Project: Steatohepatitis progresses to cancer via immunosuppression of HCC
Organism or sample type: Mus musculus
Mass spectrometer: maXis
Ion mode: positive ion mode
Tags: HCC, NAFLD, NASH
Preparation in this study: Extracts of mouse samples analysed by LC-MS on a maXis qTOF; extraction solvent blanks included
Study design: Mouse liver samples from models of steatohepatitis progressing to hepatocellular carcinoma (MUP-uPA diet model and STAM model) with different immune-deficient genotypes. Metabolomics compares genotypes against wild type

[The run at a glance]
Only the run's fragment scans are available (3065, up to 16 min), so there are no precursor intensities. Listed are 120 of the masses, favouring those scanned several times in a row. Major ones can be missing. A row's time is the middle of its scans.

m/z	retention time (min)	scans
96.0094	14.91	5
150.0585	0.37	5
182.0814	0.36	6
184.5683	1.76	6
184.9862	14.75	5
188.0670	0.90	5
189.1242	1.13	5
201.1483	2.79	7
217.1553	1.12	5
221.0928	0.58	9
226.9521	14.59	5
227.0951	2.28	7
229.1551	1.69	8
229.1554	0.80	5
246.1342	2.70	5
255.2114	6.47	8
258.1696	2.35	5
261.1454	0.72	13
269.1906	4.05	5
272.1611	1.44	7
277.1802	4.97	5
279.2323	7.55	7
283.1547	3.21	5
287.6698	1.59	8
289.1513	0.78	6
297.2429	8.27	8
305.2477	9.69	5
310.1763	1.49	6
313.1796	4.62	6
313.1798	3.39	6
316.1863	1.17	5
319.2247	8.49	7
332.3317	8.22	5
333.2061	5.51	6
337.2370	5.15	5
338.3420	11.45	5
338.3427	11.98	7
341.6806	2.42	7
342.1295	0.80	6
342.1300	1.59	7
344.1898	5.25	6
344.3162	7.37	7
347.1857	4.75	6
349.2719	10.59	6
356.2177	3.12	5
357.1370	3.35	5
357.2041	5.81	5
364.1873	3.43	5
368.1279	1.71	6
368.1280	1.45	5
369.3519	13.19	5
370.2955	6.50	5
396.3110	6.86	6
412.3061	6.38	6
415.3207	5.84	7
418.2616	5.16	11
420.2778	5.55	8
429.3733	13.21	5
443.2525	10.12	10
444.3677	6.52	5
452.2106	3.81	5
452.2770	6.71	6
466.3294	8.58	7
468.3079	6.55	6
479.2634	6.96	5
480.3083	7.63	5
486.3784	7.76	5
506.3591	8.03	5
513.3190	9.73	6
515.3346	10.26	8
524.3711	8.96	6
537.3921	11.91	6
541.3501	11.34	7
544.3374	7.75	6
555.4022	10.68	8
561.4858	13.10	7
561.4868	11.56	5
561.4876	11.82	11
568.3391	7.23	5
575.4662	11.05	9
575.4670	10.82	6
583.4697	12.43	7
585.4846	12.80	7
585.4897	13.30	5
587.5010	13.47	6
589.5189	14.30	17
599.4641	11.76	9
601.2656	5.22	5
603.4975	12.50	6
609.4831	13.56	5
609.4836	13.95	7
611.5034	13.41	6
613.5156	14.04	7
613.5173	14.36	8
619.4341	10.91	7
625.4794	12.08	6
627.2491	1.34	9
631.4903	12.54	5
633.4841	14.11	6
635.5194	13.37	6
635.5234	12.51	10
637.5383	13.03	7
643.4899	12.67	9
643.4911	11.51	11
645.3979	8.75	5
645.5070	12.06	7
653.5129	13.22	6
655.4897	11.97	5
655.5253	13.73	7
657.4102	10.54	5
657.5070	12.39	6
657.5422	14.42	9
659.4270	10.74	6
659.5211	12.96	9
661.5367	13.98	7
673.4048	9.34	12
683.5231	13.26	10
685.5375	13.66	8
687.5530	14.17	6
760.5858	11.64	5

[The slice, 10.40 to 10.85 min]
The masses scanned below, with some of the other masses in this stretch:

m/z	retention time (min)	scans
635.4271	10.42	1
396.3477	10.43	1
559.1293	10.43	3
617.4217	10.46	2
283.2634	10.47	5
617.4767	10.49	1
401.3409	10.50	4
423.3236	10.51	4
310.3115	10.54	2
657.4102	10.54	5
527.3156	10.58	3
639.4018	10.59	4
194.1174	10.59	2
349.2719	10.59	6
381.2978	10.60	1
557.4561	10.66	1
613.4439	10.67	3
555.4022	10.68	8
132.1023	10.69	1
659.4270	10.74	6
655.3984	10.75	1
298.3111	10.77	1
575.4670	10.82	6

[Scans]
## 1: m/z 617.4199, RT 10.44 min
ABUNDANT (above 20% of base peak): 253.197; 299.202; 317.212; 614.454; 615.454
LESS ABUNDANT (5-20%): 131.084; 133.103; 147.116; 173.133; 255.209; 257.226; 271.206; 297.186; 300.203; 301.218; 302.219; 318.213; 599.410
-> Peaks explained: 317.212 C20H29O3+, 299.202 C20H27O2+, 271.206 C19H27O+, 173.133 C13H17+. Ion formula probably C40H57O5+. Confidence 0.84.

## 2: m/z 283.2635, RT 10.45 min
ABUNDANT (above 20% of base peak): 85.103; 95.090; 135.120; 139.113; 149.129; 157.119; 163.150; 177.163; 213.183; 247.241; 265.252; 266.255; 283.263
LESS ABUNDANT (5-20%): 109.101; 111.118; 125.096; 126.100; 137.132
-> Assigned product ions: 265.252 C18H33O+, 247.241 C18H31+, 139.113 C9H15O+, 125.096 C8H13O+, 111.118 C8H15+, 109.101 C8H13+. The ion is C18H35O2+.

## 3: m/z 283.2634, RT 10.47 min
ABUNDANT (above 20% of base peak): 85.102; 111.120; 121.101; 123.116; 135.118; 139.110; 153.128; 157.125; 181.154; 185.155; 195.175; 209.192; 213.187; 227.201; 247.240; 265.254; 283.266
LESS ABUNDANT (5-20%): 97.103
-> Mass differences fit H2O to 265.254, C4H8 to 227.201. Small ions: 153.128 C10H17O+, 85.102 C6H13+.

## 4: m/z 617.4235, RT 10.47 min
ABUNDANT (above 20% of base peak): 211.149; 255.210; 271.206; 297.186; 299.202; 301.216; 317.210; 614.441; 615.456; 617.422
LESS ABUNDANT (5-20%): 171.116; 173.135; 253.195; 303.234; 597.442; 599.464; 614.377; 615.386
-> Ion formula probably C40H57O5+. A better scan would help confirm this.

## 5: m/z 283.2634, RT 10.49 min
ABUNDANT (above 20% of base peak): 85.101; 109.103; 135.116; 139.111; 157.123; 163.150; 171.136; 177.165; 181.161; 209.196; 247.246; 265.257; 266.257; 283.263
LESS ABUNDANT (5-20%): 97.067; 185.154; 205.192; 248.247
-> The ion is C18H35O2+. Much of the strong signal is not assigned to this ion.

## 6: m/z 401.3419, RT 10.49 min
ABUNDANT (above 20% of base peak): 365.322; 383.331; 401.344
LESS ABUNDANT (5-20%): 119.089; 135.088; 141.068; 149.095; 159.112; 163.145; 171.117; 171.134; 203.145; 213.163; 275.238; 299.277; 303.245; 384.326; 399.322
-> Tentative formulas, best first: C27H45O2+ 0.96. Assuming C27H45O2+: fragments: 383.331 C27H43O+, 365.322 C27H41+, 275.238 C19H31O+, 213.163 C16H21+. Mass differences fit H2O to 383.331, 2 H2O to 365.322.

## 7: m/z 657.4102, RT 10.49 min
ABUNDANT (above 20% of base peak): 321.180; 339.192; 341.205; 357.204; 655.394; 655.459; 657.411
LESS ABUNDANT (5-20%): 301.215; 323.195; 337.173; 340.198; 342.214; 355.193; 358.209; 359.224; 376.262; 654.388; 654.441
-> Tentative formulas, best first: C37H57N2O8+ 0.20.

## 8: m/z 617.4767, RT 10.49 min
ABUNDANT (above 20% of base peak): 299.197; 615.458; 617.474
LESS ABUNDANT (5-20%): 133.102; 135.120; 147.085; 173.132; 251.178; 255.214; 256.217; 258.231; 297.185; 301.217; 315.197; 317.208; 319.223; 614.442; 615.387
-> Ion formula probably C36H66NaO6+. A better scan would help confirm this.

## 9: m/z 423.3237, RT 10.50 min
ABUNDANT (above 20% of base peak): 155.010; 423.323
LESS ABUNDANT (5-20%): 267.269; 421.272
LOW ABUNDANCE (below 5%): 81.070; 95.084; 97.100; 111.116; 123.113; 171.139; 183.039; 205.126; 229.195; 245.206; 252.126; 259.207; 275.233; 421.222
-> C27H44NaO2+; most likely C27H44O2 as [M+Na]+. No structure assigned. Another ion of the same compound would help confirm this. Confidence 0.72.

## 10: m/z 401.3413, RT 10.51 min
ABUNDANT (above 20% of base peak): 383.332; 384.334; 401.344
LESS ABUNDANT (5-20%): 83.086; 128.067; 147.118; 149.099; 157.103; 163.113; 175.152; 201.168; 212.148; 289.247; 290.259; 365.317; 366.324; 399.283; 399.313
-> Elutes with scan 9, and the two masses fit one molecule, C27H44O2, as [M+Na]+ there and [M+H]+ here. The ion is then C27H45O2+.

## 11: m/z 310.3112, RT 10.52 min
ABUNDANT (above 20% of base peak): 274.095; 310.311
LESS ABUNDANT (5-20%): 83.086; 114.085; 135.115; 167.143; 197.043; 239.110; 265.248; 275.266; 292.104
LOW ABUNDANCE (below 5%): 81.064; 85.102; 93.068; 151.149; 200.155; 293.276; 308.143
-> Ion formula probably C20H40NO+. A better scan would help confirm this.

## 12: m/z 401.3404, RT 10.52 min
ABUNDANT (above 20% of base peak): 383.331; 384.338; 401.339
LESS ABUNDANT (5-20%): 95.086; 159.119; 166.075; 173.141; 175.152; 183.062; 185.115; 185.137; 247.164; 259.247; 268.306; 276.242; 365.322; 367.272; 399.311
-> Appears at about the same time as scan 9, and the two masses fit one molecule, C27H44O2, as [M+Na]+ there and [M+H]+ here. That would make the ion C27H45O2+.
Candidates for C27H44O2 [M+H]+, with the chance of each: 29% alfacalcidol, C=C1C(=CC=C2CCCC3(C)C2CCC3C(C)CCCC(C)C)CC(O)CC1O; 10% cholesta-5,7-dien-3beta,25-diol, CC(CCCC(C)(C)O)C1CCC2C3=CC=C4CC(O)CCC4(C)C3CCC21C; 10% 7-Dehydrocholesterol 5,6-oxide, CC(C)CCCC(C)C1CCC2C3=CC4OC45CC(O)CCC5(C)C3CCC21C; 9% cholesta-5,7-dien-3beta,24S-diol, CC(C)C(O)CCC(C)C1CCC2C3=CC=C4CC(O)CCC4(C)C3CCC21C; 42% not listed

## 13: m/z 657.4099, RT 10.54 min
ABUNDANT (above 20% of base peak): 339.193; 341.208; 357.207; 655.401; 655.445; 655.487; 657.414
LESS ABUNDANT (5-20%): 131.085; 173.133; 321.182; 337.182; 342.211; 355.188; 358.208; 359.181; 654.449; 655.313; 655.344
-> Small ions: 173.133 C13H17+, 131.085 C10H11+.

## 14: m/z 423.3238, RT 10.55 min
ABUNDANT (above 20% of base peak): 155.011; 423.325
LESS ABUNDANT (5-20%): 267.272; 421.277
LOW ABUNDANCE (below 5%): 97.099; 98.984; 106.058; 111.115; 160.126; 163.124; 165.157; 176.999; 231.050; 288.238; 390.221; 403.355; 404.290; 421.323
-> Ion formula probably C27H44NaO2+. Another ion of the same compound would help confirm this.

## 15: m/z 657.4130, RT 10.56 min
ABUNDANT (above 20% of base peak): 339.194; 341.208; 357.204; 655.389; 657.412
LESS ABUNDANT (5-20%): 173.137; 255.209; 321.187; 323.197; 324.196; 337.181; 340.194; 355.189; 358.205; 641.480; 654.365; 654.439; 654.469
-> Ion formula probably C40H58NaO6+. Confidence 0.60.

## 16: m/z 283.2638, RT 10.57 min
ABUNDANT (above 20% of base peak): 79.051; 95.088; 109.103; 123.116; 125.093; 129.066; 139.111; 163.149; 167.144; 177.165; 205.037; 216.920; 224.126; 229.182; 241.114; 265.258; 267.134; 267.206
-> Fragment formulas: 167.144 C11H19O+, 123.116 C9H15+. C18H35O2+; most likely C18H34O2 as [M+H]+. No structure assigned. Much of the strong signal is not assigned to this ion.

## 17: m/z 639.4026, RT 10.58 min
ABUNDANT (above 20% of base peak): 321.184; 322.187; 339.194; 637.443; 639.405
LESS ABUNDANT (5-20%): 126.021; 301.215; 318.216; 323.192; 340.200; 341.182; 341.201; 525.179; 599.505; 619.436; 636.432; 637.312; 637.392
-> Ion formula probably C40H56NaO5+. Confidence 0.70.

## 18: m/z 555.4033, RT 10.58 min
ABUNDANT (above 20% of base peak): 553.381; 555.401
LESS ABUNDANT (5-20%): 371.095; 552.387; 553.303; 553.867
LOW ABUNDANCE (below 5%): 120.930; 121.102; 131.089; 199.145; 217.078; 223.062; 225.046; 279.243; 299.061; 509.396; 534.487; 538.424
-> Ion formula probably C35H55O5+. A better scan would help confirm this.

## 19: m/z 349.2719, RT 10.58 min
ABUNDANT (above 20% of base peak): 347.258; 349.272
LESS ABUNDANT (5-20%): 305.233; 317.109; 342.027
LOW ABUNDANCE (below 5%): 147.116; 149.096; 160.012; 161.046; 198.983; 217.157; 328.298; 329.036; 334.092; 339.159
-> Ion formula probably C22H37O3+. A better scan would help confirm this.

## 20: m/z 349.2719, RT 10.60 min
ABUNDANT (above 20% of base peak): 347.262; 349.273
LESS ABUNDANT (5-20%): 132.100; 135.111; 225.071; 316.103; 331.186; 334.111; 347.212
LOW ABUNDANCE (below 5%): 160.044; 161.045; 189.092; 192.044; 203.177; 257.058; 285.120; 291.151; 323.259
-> Ion formula probably C22H37O3+. A better scan would help confirm this.

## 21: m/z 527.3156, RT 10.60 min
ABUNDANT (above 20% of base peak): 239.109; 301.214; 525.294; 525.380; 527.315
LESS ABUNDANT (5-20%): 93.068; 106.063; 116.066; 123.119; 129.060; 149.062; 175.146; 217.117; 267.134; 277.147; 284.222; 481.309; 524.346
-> Mass differences fit CH2O2 to 481.309.

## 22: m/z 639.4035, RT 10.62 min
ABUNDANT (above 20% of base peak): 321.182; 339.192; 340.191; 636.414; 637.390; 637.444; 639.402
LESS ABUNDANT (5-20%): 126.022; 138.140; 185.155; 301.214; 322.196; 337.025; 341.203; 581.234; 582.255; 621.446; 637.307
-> No annotation.

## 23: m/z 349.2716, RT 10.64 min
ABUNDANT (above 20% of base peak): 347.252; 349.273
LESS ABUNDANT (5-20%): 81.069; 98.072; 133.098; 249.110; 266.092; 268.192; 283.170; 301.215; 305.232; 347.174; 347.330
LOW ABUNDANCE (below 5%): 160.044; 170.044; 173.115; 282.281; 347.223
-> Ion formula probably C22H37O3+. A better scan would help confirm this.

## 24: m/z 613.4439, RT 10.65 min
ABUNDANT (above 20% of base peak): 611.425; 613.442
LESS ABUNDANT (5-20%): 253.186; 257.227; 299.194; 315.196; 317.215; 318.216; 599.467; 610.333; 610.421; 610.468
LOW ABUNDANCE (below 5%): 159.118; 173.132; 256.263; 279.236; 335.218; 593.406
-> Ion formula probably C36H62NaO6+.

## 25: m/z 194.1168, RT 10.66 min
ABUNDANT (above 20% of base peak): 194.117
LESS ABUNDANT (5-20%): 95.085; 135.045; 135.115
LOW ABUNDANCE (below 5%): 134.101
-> Assigned product ions: 135.045 C8H7O2+, 95.085 C7H11+. Ion formula probably C11H16NO2+. Confidence 0.81.

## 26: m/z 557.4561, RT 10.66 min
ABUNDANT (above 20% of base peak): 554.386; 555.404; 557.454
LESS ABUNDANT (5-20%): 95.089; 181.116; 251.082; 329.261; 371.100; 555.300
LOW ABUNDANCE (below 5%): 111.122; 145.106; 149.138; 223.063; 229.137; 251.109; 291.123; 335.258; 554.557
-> Ion formula probably C36H61O4+. A better scan would help confirm this. Much of the strong signal is not assigned to this ion.

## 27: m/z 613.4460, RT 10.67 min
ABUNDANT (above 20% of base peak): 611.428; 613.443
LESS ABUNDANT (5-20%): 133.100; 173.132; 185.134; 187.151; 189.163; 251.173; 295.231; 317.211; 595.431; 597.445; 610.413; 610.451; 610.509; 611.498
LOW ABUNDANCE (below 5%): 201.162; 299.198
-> Assigned ions: 317.211 C20H29O3+, 189.163 C14H21+, 173.132 C13H17+. Ion formula probably C38H61O6+.

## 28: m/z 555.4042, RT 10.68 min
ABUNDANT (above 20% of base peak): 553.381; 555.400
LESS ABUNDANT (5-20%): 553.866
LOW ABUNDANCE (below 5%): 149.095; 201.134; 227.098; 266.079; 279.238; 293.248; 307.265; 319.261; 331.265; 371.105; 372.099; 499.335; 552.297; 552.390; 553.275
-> Not annotated.

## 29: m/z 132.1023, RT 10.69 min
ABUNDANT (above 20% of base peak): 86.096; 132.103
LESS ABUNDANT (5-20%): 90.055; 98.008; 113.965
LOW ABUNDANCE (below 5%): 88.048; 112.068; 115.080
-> Fragment formulas: 90.055 C3H8NO2+, 86.096 C5H12N+. C6H14NO2+; most likely C6H13NO2 as [M+H]+. No structure assigned. Confidence 0.98.
Candidates for C6H13NO2 [M+H]+, with the chance of each: 49% Leucine, CC(C)CC(N)C(=O)O; 4% 2-(propylamino)propanoic acid, CCCNC(C)C(=O)O; 4% 2-(propan-2-ylamino)propanoic acid, CC(C)NC(C)C(=O)O; 43% not listed

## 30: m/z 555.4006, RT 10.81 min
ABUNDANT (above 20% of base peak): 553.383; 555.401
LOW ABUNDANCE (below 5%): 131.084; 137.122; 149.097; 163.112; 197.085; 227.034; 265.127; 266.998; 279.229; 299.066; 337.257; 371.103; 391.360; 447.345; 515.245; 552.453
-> Small ions: 163.112 C11H15O+, 149.097 C10H13O+.

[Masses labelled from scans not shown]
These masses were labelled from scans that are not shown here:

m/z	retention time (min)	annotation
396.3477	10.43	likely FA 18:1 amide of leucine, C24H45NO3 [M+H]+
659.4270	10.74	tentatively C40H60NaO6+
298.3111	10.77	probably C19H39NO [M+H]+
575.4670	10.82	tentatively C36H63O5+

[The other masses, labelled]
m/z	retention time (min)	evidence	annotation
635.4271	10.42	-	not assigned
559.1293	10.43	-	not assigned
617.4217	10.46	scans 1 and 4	tentatively C40H57O5+
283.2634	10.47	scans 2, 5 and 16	probably C18H34O2 [M+H]+ (the spectrum may be mixed)
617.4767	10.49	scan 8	tentatively C36H66NaO6+
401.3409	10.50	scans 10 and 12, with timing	probably [M+H]+ of the molecule that gives 423.3236 (C27H44O2)
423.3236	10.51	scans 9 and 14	probably C27H44O2 [M+Na]+
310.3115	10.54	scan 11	tentatively C20H40NO+
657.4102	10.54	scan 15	tentatively C40H58NaO6+
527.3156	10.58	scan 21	not assigned
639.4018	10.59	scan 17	tentatively C40H56NaO5+
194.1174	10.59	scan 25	tentatively C11H16NO2+
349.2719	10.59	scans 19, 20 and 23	tentatively C22H37O3+
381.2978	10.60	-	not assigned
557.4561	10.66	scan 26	tentatively C36H61O4+ (the spectrum may be mixed)
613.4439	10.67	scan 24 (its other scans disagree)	tentatively C36H62NaO6+
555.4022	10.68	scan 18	tentatively C35H55O5+
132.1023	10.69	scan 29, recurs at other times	probably C6H13NO2 [M+H]+ (perhaps background, or a peak's tail)
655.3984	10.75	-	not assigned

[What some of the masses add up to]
- At 10.51 min, 2 masses probably come from one molecule, C27H44O2: 423.3236 [M+Na]+ and 401.3409 [M+H]+.